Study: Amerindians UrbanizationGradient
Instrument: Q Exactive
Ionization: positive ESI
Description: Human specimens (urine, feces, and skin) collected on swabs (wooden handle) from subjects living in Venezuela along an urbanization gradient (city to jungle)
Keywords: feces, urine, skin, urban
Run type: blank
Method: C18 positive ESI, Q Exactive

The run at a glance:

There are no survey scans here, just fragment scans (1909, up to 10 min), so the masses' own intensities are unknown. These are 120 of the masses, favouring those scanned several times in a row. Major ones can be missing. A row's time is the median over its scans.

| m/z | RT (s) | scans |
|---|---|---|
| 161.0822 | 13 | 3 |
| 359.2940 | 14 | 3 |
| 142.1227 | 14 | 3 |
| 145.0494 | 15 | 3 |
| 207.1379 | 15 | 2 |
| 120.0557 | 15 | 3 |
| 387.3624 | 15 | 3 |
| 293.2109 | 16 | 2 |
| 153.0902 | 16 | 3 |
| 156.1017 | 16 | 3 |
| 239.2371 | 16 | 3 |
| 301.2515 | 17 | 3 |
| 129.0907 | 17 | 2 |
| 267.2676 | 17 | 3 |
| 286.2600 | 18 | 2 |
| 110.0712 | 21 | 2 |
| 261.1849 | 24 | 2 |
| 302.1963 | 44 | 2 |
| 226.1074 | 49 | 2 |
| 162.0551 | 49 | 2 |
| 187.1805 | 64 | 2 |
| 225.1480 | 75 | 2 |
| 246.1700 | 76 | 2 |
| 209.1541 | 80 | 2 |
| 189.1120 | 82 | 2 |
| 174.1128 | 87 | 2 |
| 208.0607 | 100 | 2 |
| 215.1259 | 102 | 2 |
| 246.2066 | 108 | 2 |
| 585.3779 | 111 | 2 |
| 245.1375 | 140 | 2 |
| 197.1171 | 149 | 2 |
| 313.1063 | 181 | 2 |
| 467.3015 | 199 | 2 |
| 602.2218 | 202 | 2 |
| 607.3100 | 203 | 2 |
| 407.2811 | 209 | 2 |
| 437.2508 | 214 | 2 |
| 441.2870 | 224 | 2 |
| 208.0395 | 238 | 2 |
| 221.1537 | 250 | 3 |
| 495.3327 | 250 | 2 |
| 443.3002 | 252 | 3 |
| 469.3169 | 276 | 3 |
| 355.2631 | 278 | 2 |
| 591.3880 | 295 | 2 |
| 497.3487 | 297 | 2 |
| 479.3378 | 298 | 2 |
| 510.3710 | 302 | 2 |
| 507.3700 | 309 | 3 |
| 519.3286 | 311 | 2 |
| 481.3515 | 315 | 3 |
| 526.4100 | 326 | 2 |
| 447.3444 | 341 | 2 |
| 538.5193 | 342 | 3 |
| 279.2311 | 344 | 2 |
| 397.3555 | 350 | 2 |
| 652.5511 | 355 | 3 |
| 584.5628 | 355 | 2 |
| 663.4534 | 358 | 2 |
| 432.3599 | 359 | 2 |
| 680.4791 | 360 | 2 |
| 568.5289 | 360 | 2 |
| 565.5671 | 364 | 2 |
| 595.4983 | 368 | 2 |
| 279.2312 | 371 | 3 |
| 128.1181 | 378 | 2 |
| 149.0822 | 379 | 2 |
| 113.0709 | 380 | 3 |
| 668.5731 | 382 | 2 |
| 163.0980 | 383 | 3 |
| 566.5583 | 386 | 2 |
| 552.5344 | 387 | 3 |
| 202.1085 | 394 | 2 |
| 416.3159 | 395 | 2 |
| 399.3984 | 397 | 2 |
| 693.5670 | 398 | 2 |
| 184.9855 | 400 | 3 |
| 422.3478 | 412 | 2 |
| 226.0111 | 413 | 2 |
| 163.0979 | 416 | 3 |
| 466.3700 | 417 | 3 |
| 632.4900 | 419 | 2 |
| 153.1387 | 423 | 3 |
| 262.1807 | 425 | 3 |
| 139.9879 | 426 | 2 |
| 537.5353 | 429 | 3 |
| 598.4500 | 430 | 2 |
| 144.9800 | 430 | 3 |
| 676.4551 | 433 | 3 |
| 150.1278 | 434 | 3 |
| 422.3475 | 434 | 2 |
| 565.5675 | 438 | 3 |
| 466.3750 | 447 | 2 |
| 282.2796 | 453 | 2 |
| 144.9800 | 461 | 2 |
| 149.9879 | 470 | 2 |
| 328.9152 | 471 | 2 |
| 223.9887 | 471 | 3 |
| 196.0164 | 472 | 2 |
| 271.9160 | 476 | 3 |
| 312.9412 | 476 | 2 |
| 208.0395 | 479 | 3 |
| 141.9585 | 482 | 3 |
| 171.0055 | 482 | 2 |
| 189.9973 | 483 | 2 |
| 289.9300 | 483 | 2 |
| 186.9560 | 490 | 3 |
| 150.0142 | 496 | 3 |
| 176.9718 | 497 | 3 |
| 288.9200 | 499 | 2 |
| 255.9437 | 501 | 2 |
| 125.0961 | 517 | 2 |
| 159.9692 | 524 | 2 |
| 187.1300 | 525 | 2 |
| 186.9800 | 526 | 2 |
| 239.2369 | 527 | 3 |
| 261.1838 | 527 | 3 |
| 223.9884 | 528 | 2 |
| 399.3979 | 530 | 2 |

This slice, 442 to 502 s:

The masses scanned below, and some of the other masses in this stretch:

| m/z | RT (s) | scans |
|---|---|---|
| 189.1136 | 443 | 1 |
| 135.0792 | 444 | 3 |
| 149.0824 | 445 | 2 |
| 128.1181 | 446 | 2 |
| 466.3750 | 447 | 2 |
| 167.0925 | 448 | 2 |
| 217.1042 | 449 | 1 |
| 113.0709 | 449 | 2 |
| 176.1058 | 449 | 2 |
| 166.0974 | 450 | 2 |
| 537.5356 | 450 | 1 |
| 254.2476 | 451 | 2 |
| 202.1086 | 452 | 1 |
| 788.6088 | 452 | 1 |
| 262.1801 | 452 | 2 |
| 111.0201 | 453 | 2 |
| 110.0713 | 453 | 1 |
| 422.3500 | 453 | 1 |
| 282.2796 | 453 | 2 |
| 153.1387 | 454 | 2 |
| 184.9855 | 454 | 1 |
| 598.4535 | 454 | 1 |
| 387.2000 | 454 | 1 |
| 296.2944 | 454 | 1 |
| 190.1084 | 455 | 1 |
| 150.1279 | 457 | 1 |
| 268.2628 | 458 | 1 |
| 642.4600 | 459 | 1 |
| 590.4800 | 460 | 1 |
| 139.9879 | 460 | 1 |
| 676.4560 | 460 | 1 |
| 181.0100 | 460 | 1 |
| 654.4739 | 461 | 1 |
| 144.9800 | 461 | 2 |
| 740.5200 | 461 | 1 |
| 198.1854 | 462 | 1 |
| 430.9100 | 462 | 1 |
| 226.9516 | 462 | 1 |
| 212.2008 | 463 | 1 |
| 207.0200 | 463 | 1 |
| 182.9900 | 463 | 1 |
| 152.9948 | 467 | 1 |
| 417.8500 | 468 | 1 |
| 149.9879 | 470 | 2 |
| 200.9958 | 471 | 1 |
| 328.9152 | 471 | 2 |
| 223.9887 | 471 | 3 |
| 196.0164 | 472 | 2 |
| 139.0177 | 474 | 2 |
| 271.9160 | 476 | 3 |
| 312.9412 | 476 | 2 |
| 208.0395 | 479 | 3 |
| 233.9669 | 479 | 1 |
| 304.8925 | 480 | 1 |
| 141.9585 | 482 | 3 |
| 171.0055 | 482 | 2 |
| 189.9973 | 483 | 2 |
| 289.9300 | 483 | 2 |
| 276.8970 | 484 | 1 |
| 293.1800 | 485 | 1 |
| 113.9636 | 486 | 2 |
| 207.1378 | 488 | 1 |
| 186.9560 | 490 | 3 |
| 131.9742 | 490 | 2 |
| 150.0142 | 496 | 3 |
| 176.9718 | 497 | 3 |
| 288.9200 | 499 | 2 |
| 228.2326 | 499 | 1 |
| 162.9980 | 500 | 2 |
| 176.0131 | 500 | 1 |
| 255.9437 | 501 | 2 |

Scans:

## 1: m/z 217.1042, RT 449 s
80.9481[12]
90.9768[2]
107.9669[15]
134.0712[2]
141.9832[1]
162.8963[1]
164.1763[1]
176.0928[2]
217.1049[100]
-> Reads as inorganic or metal-containing ion.

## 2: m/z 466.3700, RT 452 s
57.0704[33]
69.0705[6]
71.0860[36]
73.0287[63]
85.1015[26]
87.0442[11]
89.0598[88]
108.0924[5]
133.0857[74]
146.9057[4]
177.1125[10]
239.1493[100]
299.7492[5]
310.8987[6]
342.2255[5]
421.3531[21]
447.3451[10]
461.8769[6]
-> By mass alone: 89.0598 C4H9O2+, 87.0442 C4H7O2+, 85.1015 C6H13+, 73.0287 C3H5O2+, 71.0860 C5H11+, 69.0705 C5H9+, 57.0704 C4H9+.

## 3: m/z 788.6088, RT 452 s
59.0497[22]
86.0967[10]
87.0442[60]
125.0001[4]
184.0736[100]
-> By mass alone: 87.0442 C4H7O2+, 86.0967 C5H12N+, 59.0497 C3H7O+.

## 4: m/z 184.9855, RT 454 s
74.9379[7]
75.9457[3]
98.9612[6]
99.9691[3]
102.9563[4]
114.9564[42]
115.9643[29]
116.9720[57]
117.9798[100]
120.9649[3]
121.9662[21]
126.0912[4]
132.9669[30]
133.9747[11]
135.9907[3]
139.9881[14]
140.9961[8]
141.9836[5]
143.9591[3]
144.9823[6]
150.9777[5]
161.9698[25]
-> Reads as inorganic or metal-containing ion.

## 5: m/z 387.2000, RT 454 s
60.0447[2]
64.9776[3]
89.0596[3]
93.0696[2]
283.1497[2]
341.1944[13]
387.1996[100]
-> Neutral losses: CH2O2 to 341.1944. By mass alone: 93.0696 C7H9+, 89.0596 C4H9O2+, 60.0447 C2H6NO+.

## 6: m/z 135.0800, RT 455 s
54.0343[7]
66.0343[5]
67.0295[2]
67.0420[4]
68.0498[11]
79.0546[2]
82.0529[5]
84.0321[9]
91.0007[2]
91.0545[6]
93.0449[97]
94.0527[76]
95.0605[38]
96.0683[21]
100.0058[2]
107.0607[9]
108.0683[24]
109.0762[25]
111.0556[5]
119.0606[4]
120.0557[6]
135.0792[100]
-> Tentative composition C9H11O+. This spectrum alone may not be enough to confirm it. Some main peaks are unassigned, so the spectrum may be mixed.

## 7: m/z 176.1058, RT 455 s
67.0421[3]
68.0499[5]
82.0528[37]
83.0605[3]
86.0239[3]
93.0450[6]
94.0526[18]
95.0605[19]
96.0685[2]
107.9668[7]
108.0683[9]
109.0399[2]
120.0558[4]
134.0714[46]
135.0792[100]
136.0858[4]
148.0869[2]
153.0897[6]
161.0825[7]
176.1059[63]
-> Unassigned.

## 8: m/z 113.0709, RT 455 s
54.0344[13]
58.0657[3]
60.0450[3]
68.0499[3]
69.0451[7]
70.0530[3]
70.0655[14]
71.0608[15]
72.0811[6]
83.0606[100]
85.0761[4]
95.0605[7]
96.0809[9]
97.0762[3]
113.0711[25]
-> Likely formula C5H8N2O ([M+H]+, ion C5H9N2O+).
Peak assignments:
- m/z 113.0711 C5H9N2O+ (precursor)
- m/z 95.0605 C5H7N2+
- m/z 85.0761 C4H9N2+
- m/z 83.0606 C4H7N2+
- m/z 71.0608 C3H7N2+
- m/z 70.0655 C4H8N+
- m/z 69.0451 C3H5N2+
- m/z 54.0344 C3H4N+

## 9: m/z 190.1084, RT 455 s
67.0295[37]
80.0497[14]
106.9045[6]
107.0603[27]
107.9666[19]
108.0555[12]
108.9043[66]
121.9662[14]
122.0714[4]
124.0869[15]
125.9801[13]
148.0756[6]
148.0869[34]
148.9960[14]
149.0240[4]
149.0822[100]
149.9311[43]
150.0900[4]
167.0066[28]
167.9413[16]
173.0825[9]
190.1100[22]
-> The ion is C9H12N5+. This scan alone may not settle the call.
Peak assignments:
- m/z 190.1100 C9H12N5+ (precursor)
- m/z 173.0825 C9H9N4+
- m/z 149.0822 C7H9N4+
- m/z 148.0869 C8H10N3+
- m/z 124.0869 C6H10N3+
- m/z 122.0714 C6H8N3+
- m/z 108.0555 C5H6N3+
- m/z 107.0603 C6H7N2+
- m/z 80.0497 C5H6N+
- m/z 67.0295 C3H3N2+

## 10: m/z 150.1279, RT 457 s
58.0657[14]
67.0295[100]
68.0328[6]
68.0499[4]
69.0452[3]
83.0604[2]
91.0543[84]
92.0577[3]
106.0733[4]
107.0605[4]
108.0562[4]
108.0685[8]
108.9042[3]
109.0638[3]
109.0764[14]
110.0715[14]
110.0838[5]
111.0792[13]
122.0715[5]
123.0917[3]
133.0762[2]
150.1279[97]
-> The ion is C10H16N+.

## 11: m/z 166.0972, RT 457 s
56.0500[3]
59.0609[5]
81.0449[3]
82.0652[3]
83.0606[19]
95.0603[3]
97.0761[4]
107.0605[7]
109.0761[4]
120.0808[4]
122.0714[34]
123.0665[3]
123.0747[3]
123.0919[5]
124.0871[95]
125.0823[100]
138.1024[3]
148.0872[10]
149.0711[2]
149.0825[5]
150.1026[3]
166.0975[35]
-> Likely formula C8H11N3O ([M+H]+, ion C8H12N3O+).
Peak assignments:
- m/z 166.0975 C8H12N3O+ (precursor)
- m/z 148.0872 C8H10N3+
- m/z 124.0871 C6H10N3+
- m/z 123.0919 C7H11N2+
- m/z 122.0714 C6H8N3+
- m/z 107.0605 C6H7N2+
- m/z 83.0606 C4H7N2+
- m/z 59.0609 C2H7N2+
Chance of each structure for C8H11N3O [M+H]+:
- 9% N-(2,5-dimethylpyrimidin-4-yl)acetamide, CC(=O)Nc1nc(C)ncc1C (in silico)
- 4% CC(=O)Nc1cnc(C)nc1C (in silico)
- 4% CC(=O)Nc1nc(C)cnc1C (in silico)
- 83% none of these

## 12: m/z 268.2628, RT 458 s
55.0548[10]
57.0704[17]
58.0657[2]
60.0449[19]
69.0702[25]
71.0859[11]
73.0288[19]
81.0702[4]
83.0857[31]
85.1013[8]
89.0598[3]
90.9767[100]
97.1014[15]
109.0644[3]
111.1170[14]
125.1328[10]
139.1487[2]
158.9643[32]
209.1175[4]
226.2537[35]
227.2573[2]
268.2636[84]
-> Tentative composition C17H34NO+.
Peak assignments:
- m/z 268.2636 C17H34NO+ (precursor)
- m/z 226.2537 C15H32N+
- m/z 125.1328 C9H17+
- m/z 111.1170 C8H15+
- m/z 97.1014 C7H13+
- m/z 85.1013 C6H13+
- m/z 83.0857 C6H11+
- m/z 71.0859 C5H11+
- m/z 69.0702 C5H9+
- m/z 60.0449 C2H6NO+
- m/z 57.0704 C4H9+
- m/z 55.0548 C4H7+
Chance of each structure for C17H33NO [M+H]+:
- 37% N-[(E)-pentadec-2-enyl]acetamide, CCCCCCCCCCCCC=CCNC(C)=O
- 63% none of these

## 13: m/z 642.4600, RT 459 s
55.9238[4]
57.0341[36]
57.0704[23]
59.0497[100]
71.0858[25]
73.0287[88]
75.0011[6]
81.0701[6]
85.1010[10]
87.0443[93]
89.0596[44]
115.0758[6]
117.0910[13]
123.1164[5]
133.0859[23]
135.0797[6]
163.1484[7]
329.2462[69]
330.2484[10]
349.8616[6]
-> Candidate ion formulas, none certain: C35H64NO9+ 0.22. By mass alone: 163.1484 C12H19+, 123.1164 C9H15+, 115.0758 C6H11O2+, 89.0596 C4H9O2+, 87.0443 C4H7O2+, 85.1010 C6H13+, 81.0701 C6H9+, 73.0287 C3H5O2+, 71.0858 C5H11+, 59.0497 C3H7O+, 57.0704 C4H9+, 57.0341 C3H5O+.

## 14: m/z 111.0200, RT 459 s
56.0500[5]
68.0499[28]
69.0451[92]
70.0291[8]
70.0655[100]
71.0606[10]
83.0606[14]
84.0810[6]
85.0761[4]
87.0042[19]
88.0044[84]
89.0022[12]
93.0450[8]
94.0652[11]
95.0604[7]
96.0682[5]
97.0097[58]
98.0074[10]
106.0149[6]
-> No confident match or formula.

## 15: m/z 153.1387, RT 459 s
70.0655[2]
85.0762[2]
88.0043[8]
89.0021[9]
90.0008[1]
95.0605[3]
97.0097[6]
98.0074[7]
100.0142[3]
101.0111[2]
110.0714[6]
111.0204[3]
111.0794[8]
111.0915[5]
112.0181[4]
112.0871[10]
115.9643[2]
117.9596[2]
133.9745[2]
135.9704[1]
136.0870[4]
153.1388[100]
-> The ion is C9H17N2+. This scan alone may not settle the call.

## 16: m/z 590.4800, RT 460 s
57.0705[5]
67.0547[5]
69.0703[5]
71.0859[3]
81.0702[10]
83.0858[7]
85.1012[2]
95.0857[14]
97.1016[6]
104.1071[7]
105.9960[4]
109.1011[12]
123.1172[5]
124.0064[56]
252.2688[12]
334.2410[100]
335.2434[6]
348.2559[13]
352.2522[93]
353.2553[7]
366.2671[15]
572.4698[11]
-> [M+H]+ of C33H67NO5S; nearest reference CCCCCCCCCCCCCCCC(O)C(CS(=O)(=O)O)NC(=O)CCCCCCCCCCCCCC, or a close isomer. Chain isomers are possible.
Peak assignments:
- m/z 572.4698 C33H66NO4S+
- m/z 366.2671 C18H40NO4S+
- m/z 352.2522 C17H38NO4S+
- m/z 348.2559 C18H38NO3S+
- m/z 334.2410 C17H36NO3S+
- m/z 252.2688 C17H34N+
- m/z 124.0064 C2H6NO3S+
- m/z 123.1172 C9H15+
- m/z 109.1011 C8H13+
- m/z 95.0857 C7H11+
- m/z 81.0702 C6H9+

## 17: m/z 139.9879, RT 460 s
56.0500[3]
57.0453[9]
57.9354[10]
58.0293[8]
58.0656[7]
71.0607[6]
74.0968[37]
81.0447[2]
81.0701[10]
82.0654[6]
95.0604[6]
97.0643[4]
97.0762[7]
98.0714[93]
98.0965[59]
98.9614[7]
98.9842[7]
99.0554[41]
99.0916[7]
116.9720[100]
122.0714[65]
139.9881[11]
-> Reads as inorganic or metal-containing ion. This scan alone may not settle the call.

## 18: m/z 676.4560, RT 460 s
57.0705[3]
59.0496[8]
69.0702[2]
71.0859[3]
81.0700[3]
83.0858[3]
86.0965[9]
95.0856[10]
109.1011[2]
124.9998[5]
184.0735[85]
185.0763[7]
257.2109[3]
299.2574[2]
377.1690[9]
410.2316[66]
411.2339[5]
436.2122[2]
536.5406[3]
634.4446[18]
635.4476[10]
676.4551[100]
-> Tentative composition C35H67NO9P+.
Peak assignments:
- m/z 676.4551 C35H67NO9P+ (precursor)
- m/z 634.4446 C33H65NO8P+
- m/z 410.2316 C18H37NO7P+
- m/z 184.0735 C5H15NO4P+
- m/z 124.9998 C2H6O4P+
- m/z 95.0856 C7H11+
- m/z 86.0965 C5H12N+
- m/z 59.0496 C3H7O+

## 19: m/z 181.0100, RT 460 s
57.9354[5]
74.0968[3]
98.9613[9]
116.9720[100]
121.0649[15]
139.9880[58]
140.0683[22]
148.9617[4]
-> Reads as inorganic or metal-containing ion.

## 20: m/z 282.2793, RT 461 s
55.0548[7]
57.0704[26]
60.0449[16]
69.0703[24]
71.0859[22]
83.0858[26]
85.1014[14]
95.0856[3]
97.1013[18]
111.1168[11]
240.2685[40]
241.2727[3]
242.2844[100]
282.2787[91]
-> Tentative composition C18H36NO+.
Peak assignments:
- m/z 282.2787 C18H36NO+ (precursor)
- m/z 240.2685 C16H34N+
- m/z 111.1168 C8H15+
- m/z 97.1013 C7H13+
- m/z 85.1014 C6H13+
- m/z 83.0858 C6H11+
- m/z 71.0859 C5H11+
- m/z 69.0703 C5H9+
- m/z 60.0449 C2H6NO+
- m/z 57.0704 C4H9+
- m/z 55.0548 C4H7+
Chance of each structure for C18H37NO2 [M+H-H2O]+:
- 13% N-[(2S,3R)-3-hydroxyhexadecan-2-yl]acetamide, CCCCCCCCCCCCCC(O)C(C)NC(C)=O
- 5% N-(16-hydroxyhexadecyl)acetamide, CC(=O)NCCCCCCCCCCCCCCCCO
- 3% N-(1-hydroxyhexadecan-2-yl)acetamide, CCCCCCCCCCCCCCC(CO)NC(C)=O
- 79% none of these

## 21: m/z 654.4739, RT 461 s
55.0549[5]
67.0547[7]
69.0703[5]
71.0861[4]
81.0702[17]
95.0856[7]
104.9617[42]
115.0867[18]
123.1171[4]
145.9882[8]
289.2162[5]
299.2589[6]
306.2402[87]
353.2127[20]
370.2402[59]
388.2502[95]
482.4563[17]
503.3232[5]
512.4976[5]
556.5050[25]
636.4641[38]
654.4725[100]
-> Tentative composition C35H69NNaO6S+. This ion alone may not settle the call.
Peak assignments:
- m/z 654.4725 C35H69NNaO6S+ (precursor)
- m/z 636.4641 C35H67NNaO5S+
- m/z 556.5050 C35H67NNaO2+
- m/z 482.4563 C30H60NO3+
- m/z 306.2402 C17H33NNaO2+
- m/z 299.2589 C18H35O3+
- m/z 289.2162 C19H29O2+
- m/z 145.9882 C2H5NNaO3S+
- m/z 123.1171 C9H15+
- m/z 104.9617 H2NaO3S+
- m/z 95.0856 C7H11+
- m/z 81.0702 C6H9+
- m/z 71.0861 C5H11+
- m/z 69.0703 C5H9+
- m/z 67.0547 C5H7+
- m/z 55.0549 C4H7+

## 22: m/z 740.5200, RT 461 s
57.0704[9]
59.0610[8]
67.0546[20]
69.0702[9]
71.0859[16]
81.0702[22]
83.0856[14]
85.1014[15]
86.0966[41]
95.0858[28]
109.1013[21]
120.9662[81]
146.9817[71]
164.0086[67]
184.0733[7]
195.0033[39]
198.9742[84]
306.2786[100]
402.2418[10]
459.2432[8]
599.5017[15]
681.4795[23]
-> Tentative composition C39H76NNaO8P+.
Peak assignments:
- m/z 681.4795 C37H71NaO7P+
- m/z 599.5017 C37H68NaO4+
- m/z 195.0033 C3H9NaO6P+
- m/z 164.0086 C2H8NNaO4P+
- m/z 146.9817 C2H5NaO4P+
- m/z 109.1013 C8H13+
- m/z 95.0858 C7H11+
- m/z 86.0966 C5H12N+
- m/z 85.1014 C6H13+
- m/z 83.0856 C6H11+
- m/z 81.0702 C6H9+
- m/z 71.0859 C5H11+
- m/z 69.0702 C5H9+
- m/z 67.0546 C5H7+
- m/z 57.0704 C4H9+

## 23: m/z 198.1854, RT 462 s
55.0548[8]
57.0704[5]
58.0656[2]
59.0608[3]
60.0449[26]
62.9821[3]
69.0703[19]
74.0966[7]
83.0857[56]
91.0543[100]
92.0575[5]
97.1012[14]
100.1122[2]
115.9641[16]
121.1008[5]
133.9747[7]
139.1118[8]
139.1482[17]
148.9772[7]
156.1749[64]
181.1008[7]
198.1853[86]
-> Likely formula C12H23NO ([M+H]+, ion C12H24NO+).
Peak assignments:
- m/z 198.1853 C12H24NO+ (precursor)
- m/z 156.1749 C10H22N+
- m/z 139.1482 C10H19+
- m/z 139.1118 C9H15O+
- m/z 97.1012 C7H13+
- m/z 91.0543 C7H7+
- m/z 83.0857 C6H11+
- m/z 74.0966 C4H12N+
- m/z 69.0703 C5H9+
- m/z 60.0449 C2H6NO+
- m/z 57.0704 C4H9+
- m/z 55.0548 C4H7+

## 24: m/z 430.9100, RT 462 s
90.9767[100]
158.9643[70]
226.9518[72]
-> Reads as salt cluster ion.

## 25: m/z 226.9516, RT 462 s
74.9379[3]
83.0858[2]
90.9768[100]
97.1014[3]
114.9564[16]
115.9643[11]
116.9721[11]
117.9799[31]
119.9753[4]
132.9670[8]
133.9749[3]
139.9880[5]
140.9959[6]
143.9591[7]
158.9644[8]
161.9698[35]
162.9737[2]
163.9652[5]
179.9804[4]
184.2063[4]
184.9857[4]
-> Reads as salt cluster ion.

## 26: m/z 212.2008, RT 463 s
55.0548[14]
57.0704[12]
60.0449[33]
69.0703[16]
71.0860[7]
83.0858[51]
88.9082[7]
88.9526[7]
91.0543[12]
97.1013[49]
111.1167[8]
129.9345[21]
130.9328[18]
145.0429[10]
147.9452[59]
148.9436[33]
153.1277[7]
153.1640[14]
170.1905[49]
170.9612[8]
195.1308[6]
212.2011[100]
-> Likely formula C13H25NO ([M+H]+, ion C13H26NO+).
Peak assignments:
- m/z 212.2011 C13H26NO+ (precursor)
- m/z 170.1905 C11H24N+
- m/z 153.1640 C11H21+
- m/z 153.1277 C10H17O+
- m/z 111.1167 C8H15+
- m/z 97.1013 C7H13+
- m/z 91.0543 C7H7+
- m/z 83.0858 C6H11+
- m/z 71.0860 C5H11+
- m/z 69.0703 C5H9+
- m/z 60.0449 C2H6NO+
- m/z 57.0704 C4H9+
- m/z 55.0548 C4H7+

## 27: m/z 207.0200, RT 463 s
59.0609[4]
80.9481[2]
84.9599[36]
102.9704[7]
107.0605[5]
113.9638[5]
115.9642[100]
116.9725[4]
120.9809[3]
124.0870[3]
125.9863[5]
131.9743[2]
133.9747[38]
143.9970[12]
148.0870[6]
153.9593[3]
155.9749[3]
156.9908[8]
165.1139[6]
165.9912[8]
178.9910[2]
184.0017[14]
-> Reads as inorganic or metal-containing ion.

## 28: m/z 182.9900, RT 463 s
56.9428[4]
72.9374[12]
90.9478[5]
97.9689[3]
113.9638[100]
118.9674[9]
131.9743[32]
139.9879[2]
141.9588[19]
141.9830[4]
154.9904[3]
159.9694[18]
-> Reads as inorganic or metal-containing ion.

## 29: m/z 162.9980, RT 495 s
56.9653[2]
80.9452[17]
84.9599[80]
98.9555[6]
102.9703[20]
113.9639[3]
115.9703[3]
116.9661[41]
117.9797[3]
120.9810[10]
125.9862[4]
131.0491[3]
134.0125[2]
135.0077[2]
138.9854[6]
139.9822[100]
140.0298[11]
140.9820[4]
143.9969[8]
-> Reads as inorganic or metal-containing ion. This scan alone may not settle the call.

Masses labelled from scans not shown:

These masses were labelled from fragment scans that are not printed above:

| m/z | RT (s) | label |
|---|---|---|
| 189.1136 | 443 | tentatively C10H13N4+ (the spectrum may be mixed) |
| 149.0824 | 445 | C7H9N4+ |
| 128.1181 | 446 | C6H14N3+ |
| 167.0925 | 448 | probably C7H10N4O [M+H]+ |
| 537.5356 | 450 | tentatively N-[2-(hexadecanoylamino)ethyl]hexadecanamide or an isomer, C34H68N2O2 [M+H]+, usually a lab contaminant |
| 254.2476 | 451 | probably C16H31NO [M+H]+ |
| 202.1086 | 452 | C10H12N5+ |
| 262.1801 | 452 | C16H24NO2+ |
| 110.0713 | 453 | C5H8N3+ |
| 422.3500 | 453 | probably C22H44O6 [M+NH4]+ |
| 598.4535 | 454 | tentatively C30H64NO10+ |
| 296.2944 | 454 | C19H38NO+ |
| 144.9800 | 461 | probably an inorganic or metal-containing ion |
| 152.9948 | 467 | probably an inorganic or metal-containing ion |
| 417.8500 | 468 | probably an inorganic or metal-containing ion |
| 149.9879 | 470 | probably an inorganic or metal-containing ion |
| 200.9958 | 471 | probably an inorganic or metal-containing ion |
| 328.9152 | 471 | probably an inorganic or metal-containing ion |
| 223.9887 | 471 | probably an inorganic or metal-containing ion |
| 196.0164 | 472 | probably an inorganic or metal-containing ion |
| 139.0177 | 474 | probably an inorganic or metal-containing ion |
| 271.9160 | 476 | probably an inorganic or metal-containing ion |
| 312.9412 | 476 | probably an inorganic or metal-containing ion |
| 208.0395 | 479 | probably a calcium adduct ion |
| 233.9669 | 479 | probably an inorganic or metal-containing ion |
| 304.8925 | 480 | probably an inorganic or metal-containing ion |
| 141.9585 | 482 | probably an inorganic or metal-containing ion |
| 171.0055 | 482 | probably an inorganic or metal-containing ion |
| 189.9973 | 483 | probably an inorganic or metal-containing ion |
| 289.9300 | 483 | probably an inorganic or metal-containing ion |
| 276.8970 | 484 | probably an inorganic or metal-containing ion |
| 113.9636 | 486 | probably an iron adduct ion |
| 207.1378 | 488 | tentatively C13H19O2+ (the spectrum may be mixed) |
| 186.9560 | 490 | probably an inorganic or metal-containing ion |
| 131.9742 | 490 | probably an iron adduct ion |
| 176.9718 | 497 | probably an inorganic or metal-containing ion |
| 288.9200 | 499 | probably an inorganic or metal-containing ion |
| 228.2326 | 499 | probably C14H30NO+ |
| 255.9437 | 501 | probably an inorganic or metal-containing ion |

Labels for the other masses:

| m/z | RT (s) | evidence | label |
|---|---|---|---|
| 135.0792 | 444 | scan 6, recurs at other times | tentatively C9H11O+ (the spectrum may be mixed) (perhaps background, or a peak's tail) |
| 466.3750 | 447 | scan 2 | unassigned |
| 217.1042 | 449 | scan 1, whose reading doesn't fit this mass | unassigned |
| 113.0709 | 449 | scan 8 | probably C5H8N2O [M+H]+ |
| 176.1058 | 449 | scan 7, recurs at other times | unassigned (perhaps background, or a peak's tail) |
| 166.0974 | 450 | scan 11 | probably C8H11N3O [M+H]+ |
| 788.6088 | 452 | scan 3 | unassigned |
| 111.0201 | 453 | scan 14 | unassigned |
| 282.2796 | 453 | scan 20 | tentatively C18H36NO+ |
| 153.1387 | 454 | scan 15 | probably C9H17N2+ |
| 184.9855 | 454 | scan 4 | probably an inorganic or metal-containing ion |
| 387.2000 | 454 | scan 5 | unassigned |
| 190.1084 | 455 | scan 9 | probably C9H12N5+ |
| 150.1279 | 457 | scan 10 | probably C10H16N+ |
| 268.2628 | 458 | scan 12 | tentatively C17H34NO+ |
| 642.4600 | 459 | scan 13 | unassigned |
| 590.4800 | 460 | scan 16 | tentatively CCCCCCCCCCCCCCCC(O)C(CS(=O)(=O)O)NC(=O)CCCCCCCCCCCCCC or an isomer, C33H67NO5S [M+H]+ |
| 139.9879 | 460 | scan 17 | probably an inorganic or metal-containing ion |
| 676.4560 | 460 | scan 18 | tentatively C35H67NO9P+ |
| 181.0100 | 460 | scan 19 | probably an inorganic or metal-containing ion |
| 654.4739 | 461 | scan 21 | tentatively C35H69NNaO6S+ |
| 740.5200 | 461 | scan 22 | tentatively C39H76NNaO8P+ |
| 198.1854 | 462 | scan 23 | probably C12H23NO [M+H]+ |
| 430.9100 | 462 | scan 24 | probably a salt cluster ion |
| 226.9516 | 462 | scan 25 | probably a salt cluster ion |
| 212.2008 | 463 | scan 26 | probably C13H25NO [M+H]+ |
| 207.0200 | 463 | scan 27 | probably an inorganic or metal-containing ion |
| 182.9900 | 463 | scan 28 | probably an inorganic or metal-containing ion |
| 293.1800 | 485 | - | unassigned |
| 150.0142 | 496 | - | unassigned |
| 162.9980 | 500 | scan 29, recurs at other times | probably an inorganic or metal-containing ion (perhaps background, or a peak's tail) |
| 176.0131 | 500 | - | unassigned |